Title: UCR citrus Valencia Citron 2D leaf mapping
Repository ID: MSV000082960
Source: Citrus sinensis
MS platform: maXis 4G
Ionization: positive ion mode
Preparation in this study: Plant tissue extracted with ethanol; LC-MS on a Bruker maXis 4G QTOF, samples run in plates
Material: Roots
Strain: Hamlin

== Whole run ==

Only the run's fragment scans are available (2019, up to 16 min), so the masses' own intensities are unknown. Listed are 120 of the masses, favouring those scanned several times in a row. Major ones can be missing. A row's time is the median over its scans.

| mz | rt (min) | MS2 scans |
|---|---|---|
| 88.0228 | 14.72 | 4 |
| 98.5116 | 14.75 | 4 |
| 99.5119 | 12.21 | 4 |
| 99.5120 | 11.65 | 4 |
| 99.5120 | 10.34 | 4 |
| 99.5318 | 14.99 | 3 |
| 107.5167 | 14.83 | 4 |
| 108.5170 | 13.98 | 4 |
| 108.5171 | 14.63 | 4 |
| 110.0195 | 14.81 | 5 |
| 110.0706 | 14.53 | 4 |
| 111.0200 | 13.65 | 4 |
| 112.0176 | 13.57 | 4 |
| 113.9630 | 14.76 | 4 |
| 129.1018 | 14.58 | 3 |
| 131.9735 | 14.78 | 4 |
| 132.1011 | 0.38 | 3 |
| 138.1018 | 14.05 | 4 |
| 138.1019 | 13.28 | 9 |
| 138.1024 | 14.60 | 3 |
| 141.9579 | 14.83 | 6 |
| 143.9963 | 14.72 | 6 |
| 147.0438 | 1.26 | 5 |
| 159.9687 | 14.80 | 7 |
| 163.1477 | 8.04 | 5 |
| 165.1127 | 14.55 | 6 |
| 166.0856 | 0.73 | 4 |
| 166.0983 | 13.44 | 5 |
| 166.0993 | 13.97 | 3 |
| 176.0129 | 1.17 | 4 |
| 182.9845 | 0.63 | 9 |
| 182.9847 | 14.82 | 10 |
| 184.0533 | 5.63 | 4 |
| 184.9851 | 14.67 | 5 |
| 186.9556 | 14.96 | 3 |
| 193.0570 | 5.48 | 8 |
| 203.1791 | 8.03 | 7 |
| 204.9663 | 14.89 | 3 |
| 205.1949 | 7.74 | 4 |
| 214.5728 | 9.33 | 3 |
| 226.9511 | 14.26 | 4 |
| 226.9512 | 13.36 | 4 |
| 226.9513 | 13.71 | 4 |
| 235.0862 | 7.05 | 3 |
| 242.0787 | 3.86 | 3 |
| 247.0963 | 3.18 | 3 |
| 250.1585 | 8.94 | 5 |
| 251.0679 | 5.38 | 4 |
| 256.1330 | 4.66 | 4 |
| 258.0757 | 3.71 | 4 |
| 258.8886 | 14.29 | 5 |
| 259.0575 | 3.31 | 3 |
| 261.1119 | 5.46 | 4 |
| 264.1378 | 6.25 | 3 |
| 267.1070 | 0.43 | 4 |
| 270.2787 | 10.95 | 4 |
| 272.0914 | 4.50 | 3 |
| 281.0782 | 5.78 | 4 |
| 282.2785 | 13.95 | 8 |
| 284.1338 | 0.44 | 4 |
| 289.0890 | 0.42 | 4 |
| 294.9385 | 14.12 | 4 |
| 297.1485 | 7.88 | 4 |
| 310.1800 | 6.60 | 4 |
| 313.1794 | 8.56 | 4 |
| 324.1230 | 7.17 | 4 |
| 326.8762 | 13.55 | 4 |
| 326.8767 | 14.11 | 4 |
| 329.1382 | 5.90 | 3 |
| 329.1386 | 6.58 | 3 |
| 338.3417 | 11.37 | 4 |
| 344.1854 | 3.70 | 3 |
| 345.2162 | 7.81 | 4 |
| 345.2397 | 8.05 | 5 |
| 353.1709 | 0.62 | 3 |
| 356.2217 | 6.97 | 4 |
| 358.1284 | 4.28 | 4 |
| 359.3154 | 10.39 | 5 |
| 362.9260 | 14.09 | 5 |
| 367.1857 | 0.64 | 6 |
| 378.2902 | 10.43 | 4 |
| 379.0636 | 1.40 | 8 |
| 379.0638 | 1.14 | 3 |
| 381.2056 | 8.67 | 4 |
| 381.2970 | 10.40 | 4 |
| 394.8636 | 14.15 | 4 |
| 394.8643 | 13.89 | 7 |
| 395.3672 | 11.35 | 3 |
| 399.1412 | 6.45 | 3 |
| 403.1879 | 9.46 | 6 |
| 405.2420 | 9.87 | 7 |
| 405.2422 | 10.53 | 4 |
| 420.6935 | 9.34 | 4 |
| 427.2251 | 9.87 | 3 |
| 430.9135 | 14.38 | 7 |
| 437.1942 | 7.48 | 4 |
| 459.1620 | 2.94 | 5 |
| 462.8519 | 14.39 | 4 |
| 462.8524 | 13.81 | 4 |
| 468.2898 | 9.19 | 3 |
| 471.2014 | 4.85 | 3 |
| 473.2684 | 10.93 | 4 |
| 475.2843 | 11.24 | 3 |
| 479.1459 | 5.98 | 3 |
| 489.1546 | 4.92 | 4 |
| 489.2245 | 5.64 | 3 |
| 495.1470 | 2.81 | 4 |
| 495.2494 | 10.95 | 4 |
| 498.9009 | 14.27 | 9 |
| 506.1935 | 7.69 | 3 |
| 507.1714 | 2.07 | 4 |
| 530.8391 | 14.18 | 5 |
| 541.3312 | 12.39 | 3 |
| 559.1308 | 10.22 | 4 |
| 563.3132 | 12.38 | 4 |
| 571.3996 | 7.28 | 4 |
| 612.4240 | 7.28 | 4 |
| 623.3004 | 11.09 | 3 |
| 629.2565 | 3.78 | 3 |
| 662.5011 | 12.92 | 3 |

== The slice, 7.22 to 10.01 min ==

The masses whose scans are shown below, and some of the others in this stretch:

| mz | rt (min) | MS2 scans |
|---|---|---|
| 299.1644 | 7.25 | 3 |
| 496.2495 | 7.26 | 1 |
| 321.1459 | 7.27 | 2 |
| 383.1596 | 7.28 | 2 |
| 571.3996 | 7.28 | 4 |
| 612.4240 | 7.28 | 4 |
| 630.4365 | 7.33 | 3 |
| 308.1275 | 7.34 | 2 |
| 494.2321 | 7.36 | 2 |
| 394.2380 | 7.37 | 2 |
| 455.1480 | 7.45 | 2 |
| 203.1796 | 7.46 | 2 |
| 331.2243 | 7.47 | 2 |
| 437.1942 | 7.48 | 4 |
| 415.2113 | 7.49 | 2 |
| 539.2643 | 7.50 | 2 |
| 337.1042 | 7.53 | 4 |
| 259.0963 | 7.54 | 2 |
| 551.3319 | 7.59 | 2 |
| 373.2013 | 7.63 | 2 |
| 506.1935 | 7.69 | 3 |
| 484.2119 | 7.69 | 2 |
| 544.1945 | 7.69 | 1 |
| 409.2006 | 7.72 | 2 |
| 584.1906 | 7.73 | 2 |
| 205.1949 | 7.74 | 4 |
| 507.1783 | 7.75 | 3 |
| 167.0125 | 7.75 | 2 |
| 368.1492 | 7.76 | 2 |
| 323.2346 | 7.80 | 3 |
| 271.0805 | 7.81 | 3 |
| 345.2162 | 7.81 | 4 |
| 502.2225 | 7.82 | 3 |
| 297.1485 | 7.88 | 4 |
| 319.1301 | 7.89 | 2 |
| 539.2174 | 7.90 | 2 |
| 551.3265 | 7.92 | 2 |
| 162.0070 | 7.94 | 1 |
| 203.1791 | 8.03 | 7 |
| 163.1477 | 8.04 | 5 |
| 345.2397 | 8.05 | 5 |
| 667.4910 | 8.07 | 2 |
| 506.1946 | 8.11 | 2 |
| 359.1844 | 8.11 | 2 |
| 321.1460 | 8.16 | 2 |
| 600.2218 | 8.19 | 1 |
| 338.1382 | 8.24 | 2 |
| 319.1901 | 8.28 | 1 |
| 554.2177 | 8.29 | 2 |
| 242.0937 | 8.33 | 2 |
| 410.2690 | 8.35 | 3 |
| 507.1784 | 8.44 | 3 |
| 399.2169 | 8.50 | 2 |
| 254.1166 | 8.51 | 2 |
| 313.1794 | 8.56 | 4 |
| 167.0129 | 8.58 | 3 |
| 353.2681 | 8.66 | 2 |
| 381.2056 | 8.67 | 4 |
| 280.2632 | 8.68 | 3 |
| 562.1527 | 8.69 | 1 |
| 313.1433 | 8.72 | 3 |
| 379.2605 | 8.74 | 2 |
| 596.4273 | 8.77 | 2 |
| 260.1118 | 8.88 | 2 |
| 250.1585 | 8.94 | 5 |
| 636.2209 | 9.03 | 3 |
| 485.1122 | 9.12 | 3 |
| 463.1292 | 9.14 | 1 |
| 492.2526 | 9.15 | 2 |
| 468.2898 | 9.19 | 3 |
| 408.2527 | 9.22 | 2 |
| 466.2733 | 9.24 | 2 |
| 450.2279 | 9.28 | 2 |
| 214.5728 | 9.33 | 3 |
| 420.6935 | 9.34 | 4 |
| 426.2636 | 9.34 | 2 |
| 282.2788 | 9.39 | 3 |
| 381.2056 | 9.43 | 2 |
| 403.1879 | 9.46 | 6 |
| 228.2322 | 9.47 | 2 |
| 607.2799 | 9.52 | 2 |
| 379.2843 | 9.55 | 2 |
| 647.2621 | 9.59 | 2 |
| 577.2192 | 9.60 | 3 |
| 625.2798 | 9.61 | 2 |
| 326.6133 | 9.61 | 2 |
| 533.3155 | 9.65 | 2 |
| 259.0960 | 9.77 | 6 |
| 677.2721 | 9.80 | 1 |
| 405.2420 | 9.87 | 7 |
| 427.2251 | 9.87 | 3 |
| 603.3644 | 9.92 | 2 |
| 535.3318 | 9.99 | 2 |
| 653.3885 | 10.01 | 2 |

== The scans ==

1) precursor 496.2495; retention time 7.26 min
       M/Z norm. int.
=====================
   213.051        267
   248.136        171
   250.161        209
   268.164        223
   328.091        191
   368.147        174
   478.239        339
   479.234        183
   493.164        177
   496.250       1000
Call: Ion C25H31FN7O3+; neutral C25H30FN7O3, RDBE 14; structure open.
Fragment ions: 496.250 precursor; 478.239 C25H29FN7O2+; 268.164 C13H22N3O3+

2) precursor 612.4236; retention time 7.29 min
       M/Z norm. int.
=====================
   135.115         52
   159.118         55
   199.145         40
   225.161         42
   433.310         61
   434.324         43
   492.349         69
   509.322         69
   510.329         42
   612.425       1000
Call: Best ion formula, uncertain: C37H58NO6+. This scan alone may not settle the call.
Fragment ions: 612.425 precursor; 509.322 C32H45O5+; 492.349 C32H46NO3+; 434.324 C26H44NO4+; 433.310 C30H41O2+

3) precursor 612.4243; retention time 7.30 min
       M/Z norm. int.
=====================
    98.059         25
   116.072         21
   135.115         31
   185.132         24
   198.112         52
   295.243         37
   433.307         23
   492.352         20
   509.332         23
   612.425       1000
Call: Best ion formula, uncertain: C37H58NO6+. This scan alone may not settle the call.
Fragment ions: 612.425 precursor; 433.307 C30H41O2+; 295.243 C22H31+; 198.112 C10H16NO3+; 185.132 C14H17+; 116.072 C5H10NO2+; 98.059 C5H8NO+

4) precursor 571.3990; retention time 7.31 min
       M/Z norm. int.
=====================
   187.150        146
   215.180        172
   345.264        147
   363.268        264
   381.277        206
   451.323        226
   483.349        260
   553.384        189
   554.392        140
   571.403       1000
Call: Best ion formula, uncertain: C35H55O6+.
Fragment ions: 571.403 precursor; 553.384 C35H53O5+; 483.349 C31H47O4+; 451.323 C30H43O3+; 381.277 C26H37O2+; 363.268 C26H35O+; 345.264 C19H37O5+; 215.180 C16H23+
Candidates, with the chance of each: O-Tigloylgymnemagenin, CC=C(C)C(=O)OC1C(O)C2(CO)C(O)CC3(C)C(=CCC4C5(C)CCC(O)C(C)(CO)C5CCC43C)C2CC1(C)C as [M+H-H2O]+, p=11%; COC(=O)C12CCC(C)(C)CC1C1=CCC3C4(C)CC(OC(C)=O)C(OC(C)=O)C(C)(C)C4CCC3(C)C1(C)CC2 as [M+H]+, p=6%; other, p=83%

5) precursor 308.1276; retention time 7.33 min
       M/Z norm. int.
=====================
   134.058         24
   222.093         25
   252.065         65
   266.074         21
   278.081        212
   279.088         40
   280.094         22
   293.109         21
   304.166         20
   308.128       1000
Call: C19H18NO3+; most likely C19H17NO3 as [M+H]+. No structure assigned.
Fragment ions: 308.128 precursor; 280.094 C17H14NO3+; 278.081 C17H12NO3+; 252.065 C15H10NO3+; 222.093 C15H12NO+; 134.058 C8H8NO+

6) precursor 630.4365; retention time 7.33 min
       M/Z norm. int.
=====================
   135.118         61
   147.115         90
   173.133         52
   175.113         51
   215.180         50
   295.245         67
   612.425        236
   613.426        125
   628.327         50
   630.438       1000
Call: Best ion formula, uncertain: C35H61NNaO7+. This scan alone may not settle the call.
Fragment ions: 630.438 precursor; 612.425 C35H59NNaO6+; 215.180 C16H23+; 175.113 C12H15O+; 173.133 C13H17+; 135.118 C10H15+

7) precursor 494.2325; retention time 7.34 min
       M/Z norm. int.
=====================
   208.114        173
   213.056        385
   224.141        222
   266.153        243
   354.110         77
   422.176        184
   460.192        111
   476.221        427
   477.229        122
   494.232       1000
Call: Precursor loses H2O to 476.221. Tentative formulas, best first: C32H32NO4+, score 0.76; C24H36N3O6S+, score 0.21. If C32H32NO4+: fragment formulas: 476.221 C32H30NO3+, 460.192 C31H26NO3+, 422.176 C28H24NO3+, 354.110 C23H16NO3+, 266.153 C18H20NO+, 224.141 C16H18N+, 213.056 C13H9O3+, 208.114 C15H14N+.

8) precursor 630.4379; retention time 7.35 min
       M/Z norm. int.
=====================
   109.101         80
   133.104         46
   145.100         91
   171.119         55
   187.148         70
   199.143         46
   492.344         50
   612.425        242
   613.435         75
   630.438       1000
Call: Best ion formula, uncertain: C35H61NNaO7+. This scan alone may not settle the call.
Fragment ions: 630.438 precursor; 612.425 C35H59NNaO6+; 187.148 C14H19+; 145.100 C11H13+; 109.101 C8H13+

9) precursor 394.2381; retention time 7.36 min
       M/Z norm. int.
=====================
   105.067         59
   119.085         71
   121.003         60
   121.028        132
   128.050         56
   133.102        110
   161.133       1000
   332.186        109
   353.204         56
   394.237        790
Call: Best ion formula, uncertain: C25H32NO3+.
Fragment ions: 394.237 precursor; 161.133 C12H17+; 133.102 C10H13+; 128.050 C9H6N+; 121.028 C7H5O2+; 119.085 C9H11+

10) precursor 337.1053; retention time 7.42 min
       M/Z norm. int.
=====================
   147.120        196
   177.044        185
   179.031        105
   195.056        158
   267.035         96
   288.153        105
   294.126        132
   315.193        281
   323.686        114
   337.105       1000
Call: Best ion formula, uncertain: C18H18NaO5+. Another ion of the same compound would help confirm this. Some main peaks are unassigned, so the spectrum may be mixed.

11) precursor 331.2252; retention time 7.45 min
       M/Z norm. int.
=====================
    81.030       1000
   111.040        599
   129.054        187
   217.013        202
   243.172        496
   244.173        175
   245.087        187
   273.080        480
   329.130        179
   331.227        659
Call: Best ion formula, uncertain: C19H32NaO3+. This scan alone may not settle the call.

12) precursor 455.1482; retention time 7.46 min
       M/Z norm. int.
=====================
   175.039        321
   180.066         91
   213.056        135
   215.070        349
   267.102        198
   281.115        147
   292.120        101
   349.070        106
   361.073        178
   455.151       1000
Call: Best ion formula, uncertain: C28H23O6+. Another ion of the same compound would help confirm this.
Fragment ions: 455.151 precursor; 361.073 C21H13O6+; 349.070 C20H13O6+; 281.115 C18H17O3+; 267.102 C17H15O3+; 215.070 C13H11O3+; 213.056 C13H9O3+; 175.039 C10H7O3+

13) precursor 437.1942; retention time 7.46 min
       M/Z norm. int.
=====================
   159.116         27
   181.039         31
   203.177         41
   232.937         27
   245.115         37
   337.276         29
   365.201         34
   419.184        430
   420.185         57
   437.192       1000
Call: Best ion formula, uncertain: C24H30NaO6+.
Fragment ions: 437.192 precursor; 419.184 C24H28NaO5+; 159.116 C12H15+

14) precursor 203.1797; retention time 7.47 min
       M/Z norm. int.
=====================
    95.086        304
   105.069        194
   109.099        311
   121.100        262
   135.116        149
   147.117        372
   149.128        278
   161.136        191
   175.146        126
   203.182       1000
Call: Precursor loses C4H8 to 147.117, C5H8 to 135.116. By mass alone: 147.117 C11H15+, 95.086 C7H11+.

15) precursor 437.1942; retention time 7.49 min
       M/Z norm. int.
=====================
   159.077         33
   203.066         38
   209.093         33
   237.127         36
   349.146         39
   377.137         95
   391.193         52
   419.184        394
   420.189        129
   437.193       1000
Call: C24H30NaO6+; most likely C24H30O6 as [M+Na]+. No structure assigned. Another ion of the same compound would help confirm this.
Fragment ions: 437.193 precursor; 419.184 C24H28NaO5+; 377.137 C21H22NaO5+; 349.146 C22H21O4+; 209.093 C13H14NaO+; 203.066 C10H12NaO3+; 159.077 C9H12NaO+

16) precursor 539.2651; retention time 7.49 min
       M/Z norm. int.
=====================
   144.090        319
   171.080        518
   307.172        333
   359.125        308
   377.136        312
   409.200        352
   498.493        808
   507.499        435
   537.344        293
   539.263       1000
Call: Best ion formula, uncertain: C31H39O8+. This scan alone may not settle the call.
Fragment ions: 539.263 precursor; 409.200 C25H29O5+; 377.136 C23H21O5+; 307.172 C21H23O2+; 171.080 C12H11O+

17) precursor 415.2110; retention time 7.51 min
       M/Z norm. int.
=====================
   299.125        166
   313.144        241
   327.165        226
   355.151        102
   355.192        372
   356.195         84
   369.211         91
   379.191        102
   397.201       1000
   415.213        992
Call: Elutes with scan 15, and the two masses fit one molecule, C24H30O6, as [M+Na]+ there and [M+H]+ here. The ion is then C24H31O6+.
Fragment ions: 415.213 precursor; 397.201 C24H29O5+; 379.191 C24H27O4+; 355.192 C22H27O4+; 355.151 C21H23O5+; 313.144 C19H21O4+; 299.125 C18H19O4+

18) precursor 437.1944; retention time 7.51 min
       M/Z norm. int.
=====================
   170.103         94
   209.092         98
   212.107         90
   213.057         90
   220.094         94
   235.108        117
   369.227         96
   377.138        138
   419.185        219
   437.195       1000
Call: Best ion formula, uncertain: C26H29O6+. Another ion of the same compound would help confirm this.

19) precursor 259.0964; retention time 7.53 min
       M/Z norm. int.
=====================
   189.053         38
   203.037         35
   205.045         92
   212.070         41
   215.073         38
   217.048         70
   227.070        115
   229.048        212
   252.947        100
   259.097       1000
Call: The ion is C15H15O4+.

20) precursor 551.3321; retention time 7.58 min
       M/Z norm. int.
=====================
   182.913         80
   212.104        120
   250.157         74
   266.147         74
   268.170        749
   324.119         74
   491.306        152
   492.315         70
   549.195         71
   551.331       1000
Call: The ion is C32H48NaO6+. This scan alone may not settle the call.

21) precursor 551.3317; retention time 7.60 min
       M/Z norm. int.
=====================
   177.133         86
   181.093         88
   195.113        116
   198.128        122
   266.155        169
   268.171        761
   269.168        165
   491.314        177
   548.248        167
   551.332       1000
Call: The ion is C32H48NaO6+. This scan alone may not settle the call.

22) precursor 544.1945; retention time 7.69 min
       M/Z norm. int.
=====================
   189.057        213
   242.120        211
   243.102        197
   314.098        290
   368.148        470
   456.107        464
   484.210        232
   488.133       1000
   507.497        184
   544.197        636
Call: Precursor loses C4H8 to 488.133. Tentative formulas, best first: C31H30NO8+, score 0.13; C29H31NNaO8+, score 0.08.

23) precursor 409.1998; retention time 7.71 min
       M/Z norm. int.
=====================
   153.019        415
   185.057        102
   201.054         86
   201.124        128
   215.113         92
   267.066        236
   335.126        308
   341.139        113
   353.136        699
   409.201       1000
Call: C25H29O5+; most likely C25H28O5 as [M+H]+. No structure assigned.
Fragment ions: 409.201 precursor; 353.136 C21H21O5+; 341.139 C20H21O5+; 335.126 C21H19O4+; 267.066 C16H11O4+; 201.054 C12H9O3+; 153.019 C7H5O4+
Candidates for C25H28O5 [M+H]+, with the chance of each: Abyssinone V, CC(C)=CCc1cc(C2CC(=O)c3c(O)cc(O)cc3O2)cc(CC=C(C)C)c1O, p=36%; CC(C)=CCc1cc(C2CC(=O)c3c(O)cc(O)cc3O2)cc2c1OC(C)(C)CC2, p=5%; other, p=59%

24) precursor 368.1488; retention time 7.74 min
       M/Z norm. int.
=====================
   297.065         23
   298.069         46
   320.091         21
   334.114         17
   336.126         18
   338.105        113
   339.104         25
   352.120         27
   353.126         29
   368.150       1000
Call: C21H22NO5+; most likely C21H21NO5 as [M+H]+. No structure assigned.
Fragment ions: 368.150 precursor; 352.120 C20H18NO5+; 338.105 C19H16NO5+; 320.091 C19H14NO4+; 298.069 C16H12NO5+

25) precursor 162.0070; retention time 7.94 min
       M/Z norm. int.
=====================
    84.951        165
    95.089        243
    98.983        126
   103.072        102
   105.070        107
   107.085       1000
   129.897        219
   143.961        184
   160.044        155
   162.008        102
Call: Not annotated.

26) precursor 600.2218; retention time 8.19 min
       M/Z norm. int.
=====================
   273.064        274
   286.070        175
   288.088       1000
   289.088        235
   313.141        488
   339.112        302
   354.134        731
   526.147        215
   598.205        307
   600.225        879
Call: C34H34NO9+; most likely C34H33NO9 as [M+H]+. No structure assigned.
Fragment ions: 600.225 precursor; 526.147 C30H24NO8+; 354.134 C20H20NO5+; 313.141 C19H21O4+; 288.088 C15H14NO5+; 286.070 C15H12NO5+

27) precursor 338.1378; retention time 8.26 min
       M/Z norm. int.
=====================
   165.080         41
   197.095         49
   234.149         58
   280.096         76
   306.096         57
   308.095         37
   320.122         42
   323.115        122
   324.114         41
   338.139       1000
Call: Best ion formula, uncertain: C20H20NO4+.

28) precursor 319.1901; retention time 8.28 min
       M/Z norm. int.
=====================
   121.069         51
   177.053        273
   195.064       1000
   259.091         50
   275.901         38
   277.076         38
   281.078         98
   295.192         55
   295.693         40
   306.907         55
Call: Best ion formula, uncertain: C19H27O4+. Another ion of the same compound would help confirm this.
Fragment ions: 195.064 C10H11O4+; 177.053 C10H9O3+

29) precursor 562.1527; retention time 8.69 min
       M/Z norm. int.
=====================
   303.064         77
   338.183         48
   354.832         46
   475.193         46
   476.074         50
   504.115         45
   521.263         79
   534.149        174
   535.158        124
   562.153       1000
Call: Best ion formula, uncertain: C33H24NO8+. This scan alone may not settle the call.

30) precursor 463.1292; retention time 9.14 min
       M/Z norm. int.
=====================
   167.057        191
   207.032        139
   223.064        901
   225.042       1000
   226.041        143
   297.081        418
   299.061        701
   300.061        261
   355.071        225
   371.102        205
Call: Reads as siloxane background ion.

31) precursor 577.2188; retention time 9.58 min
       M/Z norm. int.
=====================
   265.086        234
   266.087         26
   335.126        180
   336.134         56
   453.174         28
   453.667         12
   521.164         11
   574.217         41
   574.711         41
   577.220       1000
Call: C34H34NaO7+; most likely C34H34O7 as [M+Na]+. No structure assigned.
Candidates for C34H34O7 [M+Na]+, with the chance of each: C=CC(C)(C)c1c2c3c(c4ccc(=O)oc14)OC(C)(C=Cc1c(OC)ccc4ccc(=O)oc14)CC3CC(C)(C)O2, p=12%; C=CC(C)(C)c1c2c3c(c4ccc(=O)oc14)OC(C)(C=Cc1cc4ccc(=O)oc4cc1OC)CC3CC(C)(C)O2 (in silico), p=7%; other, p=81%

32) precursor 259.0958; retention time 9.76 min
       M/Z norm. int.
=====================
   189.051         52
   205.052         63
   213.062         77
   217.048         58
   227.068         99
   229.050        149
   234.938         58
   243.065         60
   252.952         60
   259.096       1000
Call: The ion is C15H15O4+.

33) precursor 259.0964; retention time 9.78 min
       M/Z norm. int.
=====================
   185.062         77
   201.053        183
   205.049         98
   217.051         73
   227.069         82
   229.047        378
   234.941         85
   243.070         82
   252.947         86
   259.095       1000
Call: C15H15O4+; most likely C15H14O4 as [M+H]+. No structure assigned. Likely class: Coumarins and derivatives.
Fragment ions: 259.095 precursor; 229.047 C13H9O4+; 227.069 C14H11O3+; 205.049 C11H9O4+; 201.053 C12H9O3+
Candidates for C15H14O4 [M+H]+, with the chance of each: Alloxanthoxyletin, COc1cc2oc(=O)ccc2c2c1C=CC(C)(C)O2, p=19%; 4-methoxy-8,8-dimethylpyrano[2,3-f]chromen-2-one, COc1cc(=O)oc2c3c(ccc12)OC(C)(C)C=C3, p=10%; Xanthoxyletin, COc1c2c(cc3oc(=O)ccc13)OC(C)(C)C=C2, p=8%; 5-Methoxyseselin, COc1cc2c(c3oc(=O)ccc13)C=CC(C)(C)O2, p=4%; other, p=59%

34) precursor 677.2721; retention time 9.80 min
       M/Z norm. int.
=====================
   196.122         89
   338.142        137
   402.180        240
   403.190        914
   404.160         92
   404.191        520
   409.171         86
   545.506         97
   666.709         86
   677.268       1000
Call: No annotation.

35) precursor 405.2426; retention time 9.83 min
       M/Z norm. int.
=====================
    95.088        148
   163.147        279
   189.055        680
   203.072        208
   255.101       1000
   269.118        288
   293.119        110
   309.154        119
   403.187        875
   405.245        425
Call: No confident match or formula.

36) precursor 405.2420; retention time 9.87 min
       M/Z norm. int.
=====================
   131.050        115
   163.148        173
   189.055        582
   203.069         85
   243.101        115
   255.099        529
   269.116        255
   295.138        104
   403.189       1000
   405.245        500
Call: By mass alone: 163.148 C12H19+.

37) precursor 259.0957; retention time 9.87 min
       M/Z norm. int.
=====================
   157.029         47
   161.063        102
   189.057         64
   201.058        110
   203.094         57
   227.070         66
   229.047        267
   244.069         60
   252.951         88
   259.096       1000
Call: Best ion formula, uncertain: C15H15O4+.

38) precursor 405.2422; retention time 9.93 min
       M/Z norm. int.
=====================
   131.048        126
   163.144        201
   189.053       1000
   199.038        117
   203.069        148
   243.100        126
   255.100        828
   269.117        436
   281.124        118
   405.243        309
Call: No annotation.

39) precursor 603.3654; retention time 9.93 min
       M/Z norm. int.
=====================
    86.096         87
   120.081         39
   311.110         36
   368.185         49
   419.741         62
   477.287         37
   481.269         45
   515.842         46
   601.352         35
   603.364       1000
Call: By mass alone: 120.081 C8H10N+, 86.096 C5H12N+.

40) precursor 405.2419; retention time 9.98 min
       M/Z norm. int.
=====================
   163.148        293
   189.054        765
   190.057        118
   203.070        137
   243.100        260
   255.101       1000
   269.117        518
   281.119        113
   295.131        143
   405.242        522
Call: By mass alone: 163.148 C12H19+. Tentative formulas, best first: C19H37N2O5S+, score 0.18.

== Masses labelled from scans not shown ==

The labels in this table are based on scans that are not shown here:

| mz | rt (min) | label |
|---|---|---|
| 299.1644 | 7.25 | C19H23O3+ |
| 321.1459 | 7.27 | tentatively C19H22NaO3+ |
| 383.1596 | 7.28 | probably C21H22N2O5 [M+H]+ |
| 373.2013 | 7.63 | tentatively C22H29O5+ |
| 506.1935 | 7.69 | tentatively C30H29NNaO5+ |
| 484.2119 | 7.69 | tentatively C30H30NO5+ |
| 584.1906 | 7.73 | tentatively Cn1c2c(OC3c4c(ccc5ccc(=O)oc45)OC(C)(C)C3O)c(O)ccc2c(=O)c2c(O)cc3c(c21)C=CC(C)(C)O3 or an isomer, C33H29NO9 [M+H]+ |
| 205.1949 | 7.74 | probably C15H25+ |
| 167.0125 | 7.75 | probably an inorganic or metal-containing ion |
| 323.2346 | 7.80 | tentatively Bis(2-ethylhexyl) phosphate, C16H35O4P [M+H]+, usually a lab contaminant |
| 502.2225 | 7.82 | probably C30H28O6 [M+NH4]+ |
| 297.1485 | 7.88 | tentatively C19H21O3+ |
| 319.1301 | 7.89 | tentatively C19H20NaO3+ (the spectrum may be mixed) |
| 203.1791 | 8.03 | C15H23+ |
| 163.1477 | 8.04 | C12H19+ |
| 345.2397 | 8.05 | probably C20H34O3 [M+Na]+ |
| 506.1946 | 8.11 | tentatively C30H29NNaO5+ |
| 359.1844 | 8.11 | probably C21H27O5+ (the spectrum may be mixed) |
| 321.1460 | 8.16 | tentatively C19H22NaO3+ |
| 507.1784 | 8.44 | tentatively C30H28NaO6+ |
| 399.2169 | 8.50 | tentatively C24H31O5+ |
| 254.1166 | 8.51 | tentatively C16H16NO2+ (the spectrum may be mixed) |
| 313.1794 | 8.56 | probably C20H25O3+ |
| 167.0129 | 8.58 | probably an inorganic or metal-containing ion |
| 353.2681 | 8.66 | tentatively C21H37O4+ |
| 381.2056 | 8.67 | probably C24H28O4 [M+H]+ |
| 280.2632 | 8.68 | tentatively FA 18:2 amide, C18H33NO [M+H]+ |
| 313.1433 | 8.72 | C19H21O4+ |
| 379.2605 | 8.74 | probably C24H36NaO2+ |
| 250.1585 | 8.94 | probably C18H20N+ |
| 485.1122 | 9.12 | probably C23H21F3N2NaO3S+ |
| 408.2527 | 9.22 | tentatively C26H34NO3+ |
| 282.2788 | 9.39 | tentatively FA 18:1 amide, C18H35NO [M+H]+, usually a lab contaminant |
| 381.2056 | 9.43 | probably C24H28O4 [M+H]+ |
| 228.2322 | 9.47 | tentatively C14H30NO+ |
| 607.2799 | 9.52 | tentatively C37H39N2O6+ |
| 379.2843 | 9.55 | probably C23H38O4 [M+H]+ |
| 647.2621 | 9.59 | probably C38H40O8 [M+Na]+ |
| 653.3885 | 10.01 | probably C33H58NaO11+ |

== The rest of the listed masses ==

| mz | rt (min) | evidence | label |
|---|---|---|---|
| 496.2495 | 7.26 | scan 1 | C25H31FN7O3+ |
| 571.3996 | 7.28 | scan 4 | tentatively C35H55O6+ |
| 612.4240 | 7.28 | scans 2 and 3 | tentatively C37H58NO6+ |
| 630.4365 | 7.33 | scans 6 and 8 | tentatively C35H61NNaO7+ |
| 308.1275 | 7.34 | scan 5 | probably C19H17NO3 [M+H]+ |
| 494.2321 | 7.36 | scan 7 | unknown |
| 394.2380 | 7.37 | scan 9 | tentatively C25H32NO3+ |
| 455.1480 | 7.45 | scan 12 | tentatively C28H23O6+ |
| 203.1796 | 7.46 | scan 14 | unknown |
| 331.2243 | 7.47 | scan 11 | tentatively C19H32NaO3+ |
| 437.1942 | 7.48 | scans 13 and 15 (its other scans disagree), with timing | probably [M+Na]+ of the molecule that gives 415.2113 (C24H30O6) |
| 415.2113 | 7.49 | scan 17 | probably C24H30O6 [M+H]+ |
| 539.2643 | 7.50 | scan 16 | tentatively C31H39O8+ |
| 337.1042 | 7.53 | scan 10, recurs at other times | tentatively C18H18NaO5+ (the spectrum may be mixed) (perhaps background, or a peak's tail) |
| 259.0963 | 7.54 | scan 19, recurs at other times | probably C15H15O4+ (perhaps background, or a peak's tail) |
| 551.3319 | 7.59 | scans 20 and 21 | probably C32H48NaO6+ |
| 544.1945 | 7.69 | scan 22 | unknown |
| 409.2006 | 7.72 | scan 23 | probably C25H28O5 [M+H]+ |
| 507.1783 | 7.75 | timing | probably [M+Na]+ of the molecule that gives 502.2225 (C30H28O6) |
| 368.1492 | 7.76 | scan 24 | probably C21H21NO5 [M+H]+ |
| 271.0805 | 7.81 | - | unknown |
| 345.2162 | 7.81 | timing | probably [M+Na]+ of the molecule that gives 323.2346 (tentatively Bis(2-ethylhexyl) phosphate), usually a lab contaminant |
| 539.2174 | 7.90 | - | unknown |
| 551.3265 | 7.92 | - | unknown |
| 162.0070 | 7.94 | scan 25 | unknown |
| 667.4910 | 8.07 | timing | probably [2M+Na]+ of the molecule that gives 345.2397 (C20H34O3) |
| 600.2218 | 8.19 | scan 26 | probably C34H33NO9 [M+H]+ |
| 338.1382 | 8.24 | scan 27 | tentatively C20H20NO4+ |
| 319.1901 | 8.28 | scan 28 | tentatively C19H27O4+ |
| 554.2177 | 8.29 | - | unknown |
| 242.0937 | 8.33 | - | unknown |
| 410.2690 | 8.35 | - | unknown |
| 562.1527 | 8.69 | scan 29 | tentatively C33H24NO8+ |
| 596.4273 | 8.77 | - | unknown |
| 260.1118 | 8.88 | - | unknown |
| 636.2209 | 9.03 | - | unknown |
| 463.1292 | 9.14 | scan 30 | probably a siloxane background ion |
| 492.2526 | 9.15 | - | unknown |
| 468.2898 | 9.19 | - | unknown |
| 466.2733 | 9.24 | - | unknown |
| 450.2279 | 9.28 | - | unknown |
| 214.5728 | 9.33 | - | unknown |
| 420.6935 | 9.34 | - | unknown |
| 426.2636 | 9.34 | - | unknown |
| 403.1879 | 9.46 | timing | probably [M+Na]+ of the molecule that gives 381.2056 (C24H28O4) |
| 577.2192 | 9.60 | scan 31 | probably C34H34O7 [M+Na]+ |
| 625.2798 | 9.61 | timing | probably [M+H]+ of the molecule that gives 647.2621 (C38H40O8) |
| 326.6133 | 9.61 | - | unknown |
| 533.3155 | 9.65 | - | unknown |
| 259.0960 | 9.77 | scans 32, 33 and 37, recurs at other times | probably C15H14O4 [M+H]+ (perhaps background, or a peak's tail) |
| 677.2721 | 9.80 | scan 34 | unknown |
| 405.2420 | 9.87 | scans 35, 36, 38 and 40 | unknown |
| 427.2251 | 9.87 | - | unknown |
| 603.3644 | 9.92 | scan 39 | unknown |
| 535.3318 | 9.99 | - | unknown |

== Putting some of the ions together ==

- At 7.49 min, 2 masses probably come from one molecule, C24H30O6: 415.2113 [M+H]+ and 437.1942 [M+Na]+.
- At 7.80 min, 2 masses probably come from one molecule, tentatively Bis(2-ethylhexyl) phosphate (C16H35O4P), usually a lab contaminant: 323.2346 [M+H]+ and 345.2162 [M+Na]+.
- At 7.82 min, 2 masses probably come from one molecule, C30H28O6: 502.2225 [M+NH4]+ and 507.1783 [M+Na]+.
- At 8.05 min, 2 masses probably come from one molecule, C20H34O3: 345.2397 [M+Na]+ and 667.4910 [2M+Na]+.
- At 9.43 min, 2 masses probably come from one molecule, C24H28O4: 381.2056 [M+H]+ and 403.1879 [M+Na]+.
- At 9.59 min, 2 masses probably come from one molecule, C38H40O8: 647.2621 [M+Na]+ and 625.2798 [M+H]+.